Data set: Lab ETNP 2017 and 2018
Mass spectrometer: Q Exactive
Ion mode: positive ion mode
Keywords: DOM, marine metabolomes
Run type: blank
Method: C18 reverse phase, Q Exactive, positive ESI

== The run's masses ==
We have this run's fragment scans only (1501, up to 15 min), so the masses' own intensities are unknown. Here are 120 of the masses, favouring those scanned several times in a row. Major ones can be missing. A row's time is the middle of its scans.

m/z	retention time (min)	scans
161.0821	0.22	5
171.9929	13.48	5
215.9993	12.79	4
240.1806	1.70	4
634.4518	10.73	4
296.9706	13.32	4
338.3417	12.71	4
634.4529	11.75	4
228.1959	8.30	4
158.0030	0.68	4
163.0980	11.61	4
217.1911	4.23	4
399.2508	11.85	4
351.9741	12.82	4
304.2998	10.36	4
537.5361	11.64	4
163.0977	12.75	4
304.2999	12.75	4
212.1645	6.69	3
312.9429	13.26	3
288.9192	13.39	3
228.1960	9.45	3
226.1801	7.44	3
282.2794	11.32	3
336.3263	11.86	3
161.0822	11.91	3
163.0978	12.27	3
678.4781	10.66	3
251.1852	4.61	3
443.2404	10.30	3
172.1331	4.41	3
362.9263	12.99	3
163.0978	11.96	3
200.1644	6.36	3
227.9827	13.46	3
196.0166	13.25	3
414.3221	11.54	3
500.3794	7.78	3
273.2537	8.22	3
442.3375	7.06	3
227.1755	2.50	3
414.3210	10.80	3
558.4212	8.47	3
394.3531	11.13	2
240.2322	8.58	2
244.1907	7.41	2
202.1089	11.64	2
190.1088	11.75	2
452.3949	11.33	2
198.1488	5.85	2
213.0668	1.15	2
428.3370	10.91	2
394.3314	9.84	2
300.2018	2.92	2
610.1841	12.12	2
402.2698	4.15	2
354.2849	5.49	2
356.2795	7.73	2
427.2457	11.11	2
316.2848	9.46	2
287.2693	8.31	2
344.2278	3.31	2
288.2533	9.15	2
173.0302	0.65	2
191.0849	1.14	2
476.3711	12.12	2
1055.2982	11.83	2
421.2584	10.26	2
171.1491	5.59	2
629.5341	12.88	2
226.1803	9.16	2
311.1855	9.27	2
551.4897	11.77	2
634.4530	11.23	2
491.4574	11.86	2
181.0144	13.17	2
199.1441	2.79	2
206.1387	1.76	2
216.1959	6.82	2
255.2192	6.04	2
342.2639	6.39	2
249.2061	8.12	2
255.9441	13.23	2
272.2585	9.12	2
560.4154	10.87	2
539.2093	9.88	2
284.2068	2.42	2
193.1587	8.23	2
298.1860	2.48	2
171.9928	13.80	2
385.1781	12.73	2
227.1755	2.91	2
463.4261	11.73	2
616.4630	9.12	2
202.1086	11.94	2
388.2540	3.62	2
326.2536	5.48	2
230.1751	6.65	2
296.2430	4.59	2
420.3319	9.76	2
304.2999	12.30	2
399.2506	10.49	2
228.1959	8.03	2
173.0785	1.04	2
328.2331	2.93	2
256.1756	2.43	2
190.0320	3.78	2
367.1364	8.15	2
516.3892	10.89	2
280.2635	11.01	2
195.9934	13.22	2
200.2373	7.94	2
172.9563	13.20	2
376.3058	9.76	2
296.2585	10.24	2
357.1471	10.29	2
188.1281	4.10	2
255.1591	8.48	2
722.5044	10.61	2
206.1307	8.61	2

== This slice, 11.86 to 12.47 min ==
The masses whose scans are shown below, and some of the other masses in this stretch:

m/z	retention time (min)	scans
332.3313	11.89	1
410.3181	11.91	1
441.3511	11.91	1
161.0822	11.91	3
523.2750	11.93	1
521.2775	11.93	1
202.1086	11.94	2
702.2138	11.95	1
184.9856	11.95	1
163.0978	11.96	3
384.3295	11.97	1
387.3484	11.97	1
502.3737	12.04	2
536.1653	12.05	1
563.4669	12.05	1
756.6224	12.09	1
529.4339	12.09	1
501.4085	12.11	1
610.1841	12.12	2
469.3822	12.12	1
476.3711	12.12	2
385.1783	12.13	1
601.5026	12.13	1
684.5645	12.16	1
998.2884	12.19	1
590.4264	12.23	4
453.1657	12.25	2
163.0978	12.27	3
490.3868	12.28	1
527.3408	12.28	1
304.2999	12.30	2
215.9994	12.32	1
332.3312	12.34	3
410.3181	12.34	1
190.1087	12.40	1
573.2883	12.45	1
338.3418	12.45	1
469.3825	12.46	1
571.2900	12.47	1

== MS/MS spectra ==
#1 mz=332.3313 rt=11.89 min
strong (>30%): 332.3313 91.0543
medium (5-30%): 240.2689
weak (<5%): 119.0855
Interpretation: Benzyl-dimethyl-tetradecylammonium, CCCCCCCCCCCCCC[N+](C)(C)Cc1ccccc1 or a close isomer (C23H42N, [M]+). Confidence 0.98. Class: Benzene and substituted derivatives.
Fragment ions: 91.0543: C7H7+; 119.0855: C9H11+; 240.2689: C16H34N+; 332.3313: C23H42N+ precursor

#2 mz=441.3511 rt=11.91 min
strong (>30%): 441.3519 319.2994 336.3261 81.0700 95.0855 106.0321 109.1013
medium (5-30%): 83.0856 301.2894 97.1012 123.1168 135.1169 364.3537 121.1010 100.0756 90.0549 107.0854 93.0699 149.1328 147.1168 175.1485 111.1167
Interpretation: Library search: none. Candidate ion formulas, none certain: C25H49N2O2S+, score 0.24. Low-mass fragments fit 149.1328 C11H17+, 147.1168 C11H15+, 135.1169 C10H15+, 123.1168 C9H15+, 121.1010 C9H13+, 111.1167 C8H15+, 109.1013 C8H13+, 107.0854 C8H11+, 100.0756 C5H10NO+, 97.1012 C7H13+, 95.0855 C7H11+, 93.0699 C7H9+, 90.0549 C3H8NO2+, 83.0856 C6H11+, 81.0700 C6H9+.

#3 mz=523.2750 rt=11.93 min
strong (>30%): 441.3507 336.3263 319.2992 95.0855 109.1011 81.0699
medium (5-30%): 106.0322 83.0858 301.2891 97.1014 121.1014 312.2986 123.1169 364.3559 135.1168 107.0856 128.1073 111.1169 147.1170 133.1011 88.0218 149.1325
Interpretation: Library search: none. No formula scored well. Low-mass fragments fit 149.1325 C11H17+, 147.1170 C11H15+, 135.1168 C10H15+, 133.1011 C10H13+, 128.1073 C7H14NO+, 123.1169 C9H15+, 121.1014 C9H13+, 111.1169 C8H15+, 109.1011 C8H13+, 107.0856 C8H11+, 97.1014 C7H13+, 95.0855 C7H11+, 83.0858 C6H11+, 81.0699 C6H9+.

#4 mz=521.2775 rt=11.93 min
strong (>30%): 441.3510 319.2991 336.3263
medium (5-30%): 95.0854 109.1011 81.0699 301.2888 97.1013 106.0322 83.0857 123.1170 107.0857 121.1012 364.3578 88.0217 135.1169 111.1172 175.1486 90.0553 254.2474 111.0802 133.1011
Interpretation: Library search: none. No formula scored well. Low-mass fragments fit 135.1169 C10H15+, 133.1011 C10H13+, 123.1170 C9H15+, 121.1012 C9H13+, 111.1172 C8H15+, 111.0802 C7H11O+, 109.1011 C8H13+, 107.0857 C8H11+, 97.1013 C7H13+, 95.0854 C7H11+, 90.0553 C3H8NO2+, 83.0857 C6H11+, 81.0699 C6H9+.

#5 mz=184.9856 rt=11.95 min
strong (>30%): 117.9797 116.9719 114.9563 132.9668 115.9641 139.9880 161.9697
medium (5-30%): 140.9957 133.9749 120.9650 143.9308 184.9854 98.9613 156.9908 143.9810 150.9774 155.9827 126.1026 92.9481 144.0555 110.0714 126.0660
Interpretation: Reads as inorganic or metal-containing ion. Confidence 0.80.

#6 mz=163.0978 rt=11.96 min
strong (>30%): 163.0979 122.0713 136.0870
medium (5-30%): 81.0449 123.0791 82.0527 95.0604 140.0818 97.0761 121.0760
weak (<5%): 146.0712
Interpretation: Ion formula C8H11N4+; adduct and structure open. Confidence 1.00.
Fragment ions: 81.0449: C4H5N2+; 95.0604: C5H7N2+; 97.0761: C5H9N2+; 121.0760: C7H9N2+; 122.0713: C6H8N3+; 123.0791: C6H9N3+•; 136.0870: C7H10N3+; 146.0712: C8H8N3+; 163.0979: C8H11N4+ precursor

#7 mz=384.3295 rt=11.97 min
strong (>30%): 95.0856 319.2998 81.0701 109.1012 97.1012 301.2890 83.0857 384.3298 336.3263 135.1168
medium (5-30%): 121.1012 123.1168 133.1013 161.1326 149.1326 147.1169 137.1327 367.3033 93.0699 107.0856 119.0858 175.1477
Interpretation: Likely formula C23H45NOS ([M+H]+, ion C23H46NOS+). Confidence 0.85.
Fragment ions: 81.0701: C6H9+; 83.0857: C6H11+; 93.0699: C7H9+; 95.0856: C7H11+; 97.1012: C7H13+; 107.0856: C8H11+; 109.1012: C8H13+; 119.0858: C9H11+; 121.1012: C9H13+; 123.1168: C9H15+; 133.1013: C10H13+; 135.1168: C10H15+; 137.1327: C10H17+; 147.1169: C11H15+; 149.1326: C11H17+; 161.1326: C12H17+; 175.1477: C13H19+; 301.2890: C22H37+; 319.2998: C22H39O+; 336.3263: C22H42NO+; 367.3033: C23H43OS+; 384.3298: C23H46NOS+ precursor

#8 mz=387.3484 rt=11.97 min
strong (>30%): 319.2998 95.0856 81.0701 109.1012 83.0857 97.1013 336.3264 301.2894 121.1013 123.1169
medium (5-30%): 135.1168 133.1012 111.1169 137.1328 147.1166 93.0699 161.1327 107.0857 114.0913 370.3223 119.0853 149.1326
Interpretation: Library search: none. No formula scored well. Losses from the precursor: NH3 to 370.3223. Low-mass fragments fit 161.1327 C12H17+, 149.1326 C11H17+, 147.1166 C11H15+, 137.1328 C10H17+, 135.1168 C10H15+, 133.1012 C10H13+, 123.1169 C9H15+, 121.1013 C9H13+, 119.0853 C9H11+, 114.0913 C6H12NO+, 111.1169 C8H15+, 109.1012 C8H13+, 107.0857 C8H11+, 97.1013 C7H13+, 95.0856 C7H11+, 93.0699 C7H9+, 83.0857 C6H11+, 81.0701 C6H9+.

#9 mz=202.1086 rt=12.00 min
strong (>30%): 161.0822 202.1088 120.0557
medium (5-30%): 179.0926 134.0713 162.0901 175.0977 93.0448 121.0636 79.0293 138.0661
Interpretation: Ion formula C10H12N5+; adduct and structure open. Confidence 0.99.
Fragment ions: 79.0293: C4H3N2+; 93.0448: C5H5N2+; 120.0557: C6H6N3+; 134.0713: C7H8N3+; 161.0822: C8H9N4+; 162.0901: C8H10N4+•; 175.0977: C9H11N4+; 202.1088: C10H12N5+ precursor

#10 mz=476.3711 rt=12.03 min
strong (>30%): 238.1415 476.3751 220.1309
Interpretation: Best ion formula, uncertain: C27H51NNaO4+. Confidence 0.80.
Fragment ions: 220.1309: C11H19NNaO2+; 238.1415: C11H21NNaO3+; 476.3751: C27H51NNaO4+ precursor

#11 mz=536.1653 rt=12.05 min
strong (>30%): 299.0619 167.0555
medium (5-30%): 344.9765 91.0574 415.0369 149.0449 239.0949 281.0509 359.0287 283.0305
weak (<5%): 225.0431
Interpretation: Reads as siloxane background ion. Confidence 0.95.

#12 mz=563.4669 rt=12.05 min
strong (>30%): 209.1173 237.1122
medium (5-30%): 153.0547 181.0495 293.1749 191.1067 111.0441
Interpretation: Ion formula C35H63O5+; adduct and structure open. Confidence 0.98.
Fragment ions: 111.0441: C6H7O2+; 153.0547: C8H9O3+; 181.0495: C9H9O4+; 191.1067: C12H15O2+; 209.1173: C12H17O3+; 237.1122: C13H17O4+; 293.1749: C17H25O4+

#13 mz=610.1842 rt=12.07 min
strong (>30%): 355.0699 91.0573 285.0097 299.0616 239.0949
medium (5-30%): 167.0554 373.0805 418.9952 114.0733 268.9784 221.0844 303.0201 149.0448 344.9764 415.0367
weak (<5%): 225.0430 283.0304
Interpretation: Reads as siloxane background ion. Confidence 0.95.

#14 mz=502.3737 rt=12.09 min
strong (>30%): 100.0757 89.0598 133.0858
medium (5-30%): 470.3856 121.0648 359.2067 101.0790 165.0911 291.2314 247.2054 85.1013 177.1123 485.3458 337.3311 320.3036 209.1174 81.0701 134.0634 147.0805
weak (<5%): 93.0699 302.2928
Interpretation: Ion formula C27H52NO7+; adduct and structure open. Confidence 0.90.
Fragment ions: 81.0701: C6H9+; 85.1013: C6H13+; 93.0699: C7H9+; 121.0648: C8H9O+; 147.0805: C10H11O+; 165.0911: C10H13O2+; 209.1174: C12H17O3+; 247.2054: C17H27O+; 359.2067: C18H31O7+; 485.3458: C27H49O7+

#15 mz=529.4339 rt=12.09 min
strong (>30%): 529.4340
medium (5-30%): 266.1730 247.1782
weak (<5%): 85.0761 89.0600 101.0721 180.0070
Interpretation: Likely formula C31H58N2O3 ([M+Na]+, ion C31H58N2NaO3+). Another ion of the same compound would help confirm this. Confidence 0.73.
Fragment ions: 85.0761: C4H9N2+; 247.1782: C13H24N2NaO+; 266.1730: C13H25NNaO3+; 529.4340: C31H58N2NaO3+ precursor

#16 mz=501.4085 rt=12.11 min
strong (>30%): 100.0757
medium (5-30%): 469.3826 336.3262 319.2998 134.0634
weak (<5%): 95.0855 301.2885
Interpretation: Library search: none. Candidate ion formulas, none certain: C28H57N2O3S+, score 0.55. The first would be C28H56N2O3S as [M+H]+. Assuming C28H57N2O3S+: fragment formulas: 469.3826 C27H53N2O2S+, 336.3262 C22H42NO+, 319.2998 C22H39O+, 134.0634 C5H12NOS+, 100.0757 C5H10NO+, 95.0855 C7H11+. Losses from the precursor: CH4O to 469.3826.

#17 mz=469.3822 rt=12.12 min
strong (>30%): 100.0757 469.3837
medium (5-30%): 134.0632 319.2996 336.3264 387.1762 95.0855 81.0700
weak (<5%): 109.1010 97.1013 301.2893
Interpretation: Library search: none. Candidate ion formulas, none certain: C27H53N2O2S+, score 0.44. Low-mass fragments fit 100.0757 C5H10NO+, 95.0855 C7H11+, 81.0700 C6H9+.

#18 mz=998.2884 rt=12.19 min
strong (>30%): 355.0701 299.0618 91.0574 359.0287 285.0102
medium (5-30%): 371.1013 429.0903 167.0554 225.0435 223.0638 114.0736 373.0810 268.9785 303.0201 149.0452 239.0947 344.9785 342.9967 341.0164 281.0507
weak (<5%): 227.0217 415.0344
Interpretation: Reads as siloxane background ion. Confidence 0.95.

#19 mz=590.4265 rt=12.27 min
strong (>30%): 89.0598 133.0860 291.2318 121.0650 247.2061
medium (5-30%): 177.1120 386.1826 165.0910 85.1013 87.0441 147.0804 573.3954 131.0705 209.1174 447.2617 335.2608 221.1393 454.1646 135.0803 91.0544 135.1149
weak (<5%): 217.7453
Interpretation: Tentatively CCCCCCCCCc1ccc(OCCOCCOCCOCCOCCOCCOCCOCCO)cc1 or a related isomer (C31H56O9, [M+NH4]+). Confidence 0.52. Class: Phenol ethers.
Fragment ions: 85.1013: C6H13+; 87.0441: C4H7O2+; 91.0544: C7H7+; 121.0650: C8H9O+; 131.0705: C6H11O3+; 135.0803: C9H11O+; 147.0804: C10H11O+; 165.0910: C10H13O2+; 209.1174: C12H17O3+; 247.2061: C17H27O+; 291.2318: C19H31O2+
Possible structures for C31H56O9 [M+NH4]+ (probability): CCCCCCCCCc1ccc(OCCOCCOCCOCCOCCOCCOCCOCCO)cc1, p=0.30; CCCCCCC(C)(C)c1ccc(OCCOCCOCCOCCOCCOCCOCCOCCO)cc1, p=0.20; other, p=0.50

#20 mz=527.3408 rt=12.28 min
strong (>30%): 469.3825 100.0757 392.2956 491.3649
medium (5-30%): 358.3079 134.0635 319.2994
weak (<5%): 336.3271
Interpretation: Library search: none. No formula scored well. Losses from the precursor: HCl to 491.3649. Low-mass fragments fit 100.0757 C5H10NO+.

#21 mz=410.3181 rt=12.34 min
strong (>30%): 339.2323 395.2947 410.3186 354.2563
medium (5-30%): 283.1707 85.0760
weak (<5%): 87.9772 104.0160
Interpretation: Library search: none. No formula scored well. Losses from the precursor: C4H8 to 354.2563. Low-mass fragments fit 85.0760 C4H9N2+.

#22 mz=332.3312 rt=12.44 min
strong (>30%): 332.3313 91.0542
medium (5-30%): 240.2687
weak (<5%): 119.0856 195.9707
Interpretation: Ion formula C23H42N+; adduct and structure open. Confidence 1.00. Class: Benzene and substituted derivatives.
Fragment ions: 91.0542: C7H7+; 119.0856: C9H11+; 240.2687: C16H34N+; 332.3313: C23H42N+ precursor

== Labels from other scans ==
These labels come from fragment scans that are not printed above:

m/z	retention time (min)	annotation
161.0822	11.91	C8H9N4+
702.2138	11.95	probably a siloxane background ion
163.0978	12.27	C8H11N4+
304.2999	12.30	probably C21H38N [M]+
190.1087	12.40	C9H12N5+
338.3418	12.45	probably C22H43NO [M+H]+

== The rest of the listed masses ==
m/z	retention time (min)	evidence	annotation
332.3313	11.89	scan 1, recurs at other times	Benzyl-dimethyl-tetradecylammonium or an isomer, C23H42N [M]+, usually a lab contaminant (perhaps background, or a peak's tail)
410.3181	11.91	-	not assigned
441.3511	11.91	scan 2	not assigned
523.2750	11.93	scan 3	not assigned
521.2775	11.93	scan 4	not assigned
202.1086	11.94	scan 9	C10H12N5+
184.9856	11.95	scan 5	probably an inorganic or metal-containing ion
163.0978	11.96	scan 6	C8H11N4+
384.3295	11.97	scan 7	probably C23H45NOS [M+H]+
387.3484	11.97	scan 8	not assigned
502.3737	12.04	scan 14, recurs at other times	C27H52NO7+ (perhaps background, or a peak's tail)
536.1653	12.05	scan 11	probably a siloxane background ion
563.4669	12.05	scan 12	C35H63O5+
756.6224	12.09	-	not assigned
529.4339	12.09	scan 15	probably C31H58N2O3 [M+Na]+
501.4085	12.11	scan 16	not assigned
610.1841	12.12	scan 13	probably a siloxane background ion
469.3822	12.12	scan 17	not assigned
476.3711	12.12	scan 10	tentatively C27H51NNaO4+
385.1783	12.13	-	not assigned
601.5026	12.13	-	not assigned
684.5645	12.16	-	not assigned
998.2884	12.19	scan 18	probably a siloxane background ion
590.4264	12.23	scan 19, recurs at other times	tentatively CCCCCCCCCc1ccc(OCCOCCOCCOCCOCCOCCOCCOCCO)cc1 or an isomer, C31H56O9 [M+NH4]+, usually a lab contaminant (perhaps background, or a peak's tail)
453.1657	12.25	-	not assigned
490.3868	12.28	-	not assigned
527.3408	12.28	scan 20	not assigned
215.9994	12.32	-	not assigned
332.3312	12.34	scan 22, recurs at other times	C23H42N+ (perhaps background, or a peak's tail)
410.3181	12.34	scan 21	not assigned
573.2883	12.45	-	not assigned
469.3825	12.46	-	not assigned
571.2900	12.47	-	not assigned